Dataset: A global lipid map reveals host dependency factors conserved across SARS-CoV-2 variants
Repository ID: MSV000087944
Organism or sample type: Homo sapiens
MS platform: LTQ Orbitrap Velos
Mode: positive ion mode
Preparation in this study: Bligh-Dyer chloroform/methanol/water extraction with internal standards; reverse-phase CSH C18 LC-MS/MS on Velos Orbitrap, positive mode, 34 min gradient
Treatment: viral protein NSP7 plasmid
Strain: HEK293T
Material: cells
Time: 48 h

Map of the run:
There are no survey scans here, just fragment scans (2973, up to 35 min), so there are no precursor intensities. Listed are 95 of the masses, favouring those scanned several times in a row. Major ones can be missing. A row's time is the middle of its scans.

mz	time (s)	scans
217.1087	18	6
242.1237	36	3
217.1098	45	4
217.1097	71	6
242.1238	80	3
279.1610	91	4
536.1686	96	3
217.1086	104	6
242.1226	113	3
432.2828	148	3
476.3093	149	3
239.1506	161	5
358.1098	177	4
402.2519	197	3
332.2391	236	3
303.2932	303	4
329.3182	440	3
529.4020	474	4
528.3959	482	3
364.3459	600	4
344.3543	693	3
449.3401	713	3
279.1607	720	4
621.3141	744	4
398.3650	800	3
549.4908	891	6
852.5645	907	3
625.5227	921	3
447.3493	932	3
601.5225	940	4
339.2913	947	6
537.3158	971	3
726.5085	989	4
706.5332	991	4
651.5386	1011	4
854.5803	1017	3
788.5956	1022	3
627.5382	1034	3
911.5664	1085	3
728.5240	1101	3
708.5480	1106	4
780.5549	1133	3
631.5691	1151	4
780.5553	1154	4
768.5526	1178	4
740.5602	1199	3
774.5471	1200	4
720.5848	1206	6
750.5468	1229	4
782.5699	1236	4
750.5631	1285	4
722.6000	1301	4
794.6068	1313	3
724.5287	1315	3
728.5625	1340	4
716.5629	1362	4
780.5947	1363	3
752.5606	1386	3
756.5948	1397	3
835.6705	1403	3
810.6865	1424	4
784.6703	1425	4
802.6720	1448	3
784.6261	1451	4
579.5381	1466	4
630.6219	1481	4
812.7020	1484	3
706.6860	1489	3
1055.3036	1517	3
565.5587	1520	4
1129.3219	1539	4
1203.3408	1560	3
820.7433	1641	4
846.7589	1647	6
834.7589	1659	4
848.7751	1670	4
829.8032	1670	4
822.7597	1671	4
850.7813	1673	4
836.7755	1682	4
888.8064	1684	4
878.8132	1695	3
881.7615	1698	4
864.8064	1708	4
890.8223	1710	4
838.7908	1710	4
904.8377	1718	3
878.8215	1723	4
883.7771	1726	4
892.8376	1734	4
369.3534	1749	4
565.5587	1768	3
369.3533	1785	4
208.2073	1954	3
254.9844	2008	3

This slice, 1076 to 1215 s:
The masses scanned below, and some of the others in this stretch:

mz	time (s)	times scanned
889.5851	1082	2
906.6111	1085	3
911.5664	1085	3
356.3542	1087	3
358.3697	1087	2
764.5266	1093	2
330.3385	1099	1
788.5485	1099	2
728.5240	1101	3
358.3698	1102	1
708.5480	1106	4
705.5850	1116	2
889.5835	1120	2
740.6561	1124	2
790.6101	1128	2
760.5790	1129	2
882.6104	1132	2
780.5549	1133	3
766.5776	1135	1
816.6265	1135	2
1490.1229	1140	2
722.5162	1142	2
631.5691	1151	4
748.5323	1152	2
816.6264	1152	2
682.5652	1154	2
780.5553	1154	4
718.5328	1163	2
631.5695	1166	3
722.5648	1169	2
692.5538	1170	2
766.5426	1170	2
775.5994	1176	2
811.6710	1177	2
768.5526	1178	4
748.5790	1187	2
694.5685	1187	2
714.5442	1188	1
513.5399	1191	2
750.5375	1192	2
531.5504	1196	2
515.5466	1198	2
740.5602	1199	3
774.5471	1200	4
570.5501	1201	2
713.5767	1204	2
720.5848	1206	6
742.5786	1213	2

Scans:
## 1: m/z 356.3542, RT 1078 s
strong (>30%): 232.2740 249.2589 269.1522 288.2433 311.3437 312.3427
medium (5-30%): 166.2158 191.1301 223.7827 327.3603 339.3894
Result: Tentative composition C22H46NO2+.

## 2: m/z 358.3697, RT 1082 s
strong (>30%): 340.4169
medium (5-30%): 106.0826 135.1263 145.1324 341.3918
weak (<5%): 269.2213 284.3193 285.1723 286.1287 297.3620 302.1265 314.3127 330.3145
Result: Tentative composition C22H48NO2+. Some main peaks are unassigned, so the spectrum may be mixed.

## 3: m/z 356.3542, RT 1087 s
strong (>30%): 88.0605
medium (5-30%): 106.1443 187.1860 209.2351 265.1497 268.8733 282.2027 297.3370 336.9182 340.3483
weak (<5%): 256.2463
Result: Tentative composition C22H46NO2+. Some main peaks are unassigned, so the spectrum may be mixed.

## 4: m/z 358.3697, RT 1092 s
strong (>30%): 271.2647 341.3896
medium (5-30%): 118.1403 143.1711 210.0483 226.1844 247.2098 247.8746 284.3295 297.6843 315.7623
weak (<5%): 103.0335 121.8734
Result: Tentative composition C22H48NO2+.

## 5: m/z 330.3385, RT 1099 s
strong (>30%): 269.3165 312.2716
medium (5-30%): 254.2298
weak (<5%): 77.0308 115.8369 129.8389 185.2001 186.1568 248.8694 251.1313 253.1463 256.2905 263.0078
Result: Composition C20H44NO2+; not identified further. Some main peaks are unassigned, so the spectrum may be mixed.

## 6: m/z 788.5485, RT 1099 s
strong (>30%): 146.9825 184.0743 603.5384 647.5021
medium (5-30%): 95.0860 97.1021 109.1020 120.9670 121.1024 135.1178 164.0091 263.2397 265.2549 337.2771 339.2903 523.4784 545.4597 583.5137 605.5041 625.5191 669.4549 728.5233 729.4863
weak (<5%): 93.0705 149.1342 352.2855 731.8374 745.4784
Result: Likely formula C42H78NO10P ([M+H]+, ion C42H79NO10P+). (p = 0.93). Likely class: Glycerophospholipids.
Annotated peaks:
- 93.0705 = C7H9+
- 95.0860 = C7H11+
- 97.1021 = C7H13+
- 109.1020 = C8H13+
- 121.1024 = C9H13+
- 135.1178 = C10H15+
- 149.1342 = C11H17+
- 184.0743 = C5H15NO4P+
- 265.2549 = C18H33O+
- 339.2903 = C21H39O3+
- 352.2855 = C21H38NO3+
- 545.4597 = C35H61O4+
- 583.5137 = C39H67O3+
- 603.5384 = C39H71O4+
- 625.5191 = C34H74O7P+
- 669.4549 = C37H66O8P+

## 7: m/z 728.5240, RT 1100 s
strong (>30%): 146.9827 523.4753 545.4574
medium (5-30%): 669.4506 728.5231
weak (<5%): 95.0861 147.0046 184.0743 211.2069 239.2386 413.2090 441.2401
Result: Likely formula C38H76NO8P ([M+Na]+, ion C38H76NNaO8P+). (p = 0.90). Likely class: Glycerophospholipids.
Annotated peaks:
- 146.9827 = C2H5NaO4P+
- 523.4753 = C33H63O4+
- 545.4574 = C33H62NaO4+
- 669.4506 = C35H67NaO8P+
- 728.5231 = C38H76NNaO8P+ (precursor)

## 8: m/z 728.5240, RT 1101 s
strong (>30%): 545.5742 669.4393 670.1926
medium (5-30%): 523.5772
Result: Tentative composition C38H76NNaO8P+.

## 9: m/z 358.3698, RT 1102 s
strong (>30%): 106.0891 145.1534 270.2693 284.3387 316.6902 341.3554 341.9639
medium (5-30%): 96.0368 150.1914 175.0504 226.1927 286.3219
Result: Tentative composition C22H48NO2+.

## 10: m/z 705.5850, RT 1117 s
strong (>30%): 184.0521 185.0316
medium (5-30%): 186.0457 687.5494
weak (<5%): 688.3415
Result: Tentative composition C47H77O4+.
Annotated peaks:
- 184.0521 = C12H8O2+•

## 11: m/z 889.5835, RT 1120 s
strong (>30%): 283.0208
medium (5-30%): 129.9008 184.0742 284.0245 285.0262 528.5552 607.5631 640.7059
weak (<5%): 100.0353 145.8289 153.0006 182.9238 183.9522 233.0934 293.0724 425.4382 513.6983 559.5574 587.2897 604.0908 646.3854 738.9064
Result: Tentative composition C47H86O13P+. This scan alone may not settle the call.

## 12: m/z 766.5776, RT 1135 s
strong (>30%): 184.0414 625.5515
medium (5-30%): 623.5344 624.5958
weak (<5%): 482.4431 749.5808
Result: Tentative composition C44H81NO7P+. (p = 0.74).
Annotated peaks:
- 184.0414 = C11H6NO2+
- 624.5958 = C39H78NO4+

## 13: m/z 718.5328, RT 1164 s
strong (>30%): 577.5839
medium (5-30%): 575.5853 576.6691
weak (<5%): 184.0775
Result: Tentative composition C39H75NO8P+. The selected precursor is its M+2 isotope peak. (p = 0.57)

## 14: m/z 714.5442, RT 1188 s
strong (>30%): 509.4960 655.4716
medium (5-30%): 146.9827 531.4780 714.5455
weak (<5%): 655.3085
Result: Probably PC O-30:0, C38H78NO7P, as [M+Na]+. (p = 0.89).
Annotated peaks:
- 146.9827 = C2H5NaO4P+
- 509.4960 = C33H65O3+
- 531.4780 = C33H64NaO3+
- 655.4716 = C35H69NaO7P+
- 714.5455 = C38H78NNaO7P+ (precursor)

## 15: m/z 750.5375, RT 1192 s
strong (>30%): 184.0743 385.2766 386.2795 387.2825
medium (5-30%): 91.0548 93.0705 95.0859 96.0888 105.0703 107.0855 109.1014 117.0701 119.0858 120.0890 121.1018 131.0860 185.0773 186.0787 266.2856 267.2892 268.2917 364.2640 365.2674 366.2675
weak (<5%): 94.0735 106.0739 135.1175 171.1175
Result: By mass alone: 131.0860 C10H11+, 121.1018 C9H13+, 119.0858 C9H11+, 117.0701 C9H9+, 109.1014 C8H13+, 105.0703 C8H9+, 95.0859 C7H11+, 93.0705 C7H9+, 91.0548 C7H7+. Formula: undetermined. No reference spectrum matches.

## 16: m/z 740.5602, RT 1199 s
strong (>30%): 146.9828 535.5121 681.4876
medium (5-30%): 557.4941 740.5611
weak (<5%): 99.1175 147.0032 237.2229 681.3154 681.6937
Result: Tentatively the lipid PC O-32:1 (C40H80NO7P, [M+Na]+). (p = 0.55).
Annotated peaks:
- 146.9828 = C2H5NaO4P+
- 535.5121 = C35H67O3+
- 557.4941 = C35H66NaO3+
- 681.4876 = C37H71NaO7P+
- 740.5611 = C40H80NNaO7P+ (precursor)

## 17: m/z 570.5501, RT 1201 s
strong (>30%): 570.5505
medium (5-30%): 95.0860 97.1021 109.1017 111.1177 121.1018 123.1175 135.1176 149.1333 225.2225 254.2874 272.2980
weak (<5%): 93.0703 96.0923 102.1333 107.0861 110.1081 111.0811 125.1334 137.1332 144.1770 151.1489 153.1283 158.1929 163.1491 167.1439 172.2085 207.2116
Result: By mass alone: 163.1491 C12H19+, 153.1283 C10H17O+, 151.1489 C11H19+, 149.1333 C11H17+, 137.1332 C10H17+, 135.1176 C10H15+, 125.1334 C9H17+, 123.1175 C9H15+, 121.1018 C9H13+, 111.1177 C8H15+, 109.1017 C8H13+, 107.0861 C8H11+, 97.1021 C7H13+, 95.0860 C7H11+, 93.0703 C7H9+. Formula: undetermined. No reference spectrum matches.

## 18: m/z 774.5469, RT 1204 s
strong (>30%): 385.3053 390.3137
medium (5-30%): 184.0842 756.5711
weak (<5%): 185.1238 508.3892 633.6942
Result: Tentative composition C45H77NO7P+.

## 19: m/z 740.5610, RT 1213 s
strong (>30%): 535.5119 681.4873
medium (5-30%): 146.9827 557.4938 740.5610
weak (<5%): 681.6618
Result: Tentatively the lipid PC O-32:1 (C40H80NO7P, [M+Na]+). (p = 0.55).
Annotated peaks:
- 146.9827 = C2H5NaO4P+
- 535.5119 = C35H67O3+
- 557.4938 = C35H66NaO3+
- 681.4873 = C37H71NaO7P+
- 740.5610 = C40H80NNaO7P+ (precursor)

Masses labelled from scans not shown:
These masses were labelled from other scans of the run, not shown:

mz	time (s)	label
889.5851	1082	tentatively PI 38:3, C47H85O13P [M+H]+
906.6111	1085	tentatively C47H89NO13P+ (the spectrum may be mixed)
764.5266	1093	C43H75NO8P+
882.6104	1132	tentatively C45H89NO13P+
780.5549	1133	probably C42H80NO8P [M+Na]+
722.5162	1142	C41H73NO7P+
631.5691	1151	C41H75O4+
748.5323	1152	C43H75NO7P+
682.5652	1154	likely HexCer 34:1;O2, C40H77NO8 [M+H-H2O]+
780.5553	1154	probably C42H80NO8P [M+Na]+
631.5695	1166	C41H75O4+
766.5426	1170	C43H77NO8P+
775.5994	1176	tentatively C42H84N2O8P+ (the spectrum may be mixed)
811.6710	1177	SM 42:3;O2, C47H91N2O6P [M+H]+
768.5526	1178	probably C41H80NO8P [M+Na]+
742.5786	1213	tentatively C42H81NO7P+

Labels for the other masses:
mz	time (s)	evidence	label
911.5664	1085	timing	probably [M+Na]+ of the molecule that gives 889.5851 (tentatively PI 38:3)
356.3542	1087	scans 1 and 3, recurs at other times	tentatively C22H46NO2+ (perhaps background, or a peak's tail)
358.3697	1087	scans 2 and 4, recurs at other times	tentatively C22H48NO2+ (the spectrum may be mixed) (perhaps background, or a peak's tail)
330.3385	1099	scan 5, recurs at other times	probably C20H44NO2+ (the spectrum may be mixed) (perhaps background, or a peak's tail)
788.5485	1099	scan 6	probably C42H78NO10P [M+H]+
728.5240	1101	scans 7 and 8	probably C38H76NO8P [M+Na]+
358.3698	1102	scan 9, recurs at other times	tentatively C22H48NO2+ (perhaps background, or a peak's tail)
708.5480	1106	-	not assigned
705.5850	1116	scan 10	tentatively C47H77O4+
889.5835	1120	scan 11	tentatively C47H86O13P+
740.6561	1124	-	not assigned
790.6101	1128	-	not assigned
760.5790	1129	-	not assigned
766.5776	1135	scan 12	tentatively C44H81NO7P+
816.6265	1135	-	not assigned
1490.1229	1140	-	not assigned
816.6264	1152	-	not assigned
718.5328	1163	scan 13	perhaps an isotope peak of C39H75NO8P+
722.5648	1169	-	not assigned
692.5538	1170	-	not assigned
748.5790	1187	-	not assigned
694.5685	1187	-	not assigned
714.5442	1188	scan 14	likely PC O-30:0, C38H78NO7P [M+Na]+
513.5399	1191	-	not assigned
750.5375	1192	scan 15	not assigned
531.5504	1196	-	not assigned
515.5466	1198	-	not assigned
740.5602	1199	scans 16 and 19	tentatively PC O-32:1, C40H80NO7P [M+Na]+
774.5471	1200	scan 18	tentatively C45H77NO7P+
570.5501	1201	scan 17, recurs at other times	not assigned (perhaps background, or a peak's tail)
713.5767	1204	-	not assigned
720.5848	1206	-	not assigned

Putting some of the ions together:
- At 1082 s, 2 masses probably come from one molecule, tentatively PI 38:3 (C47H85O13P): 889.5851 [M+H]+ and 911.5664 [M+Na]+.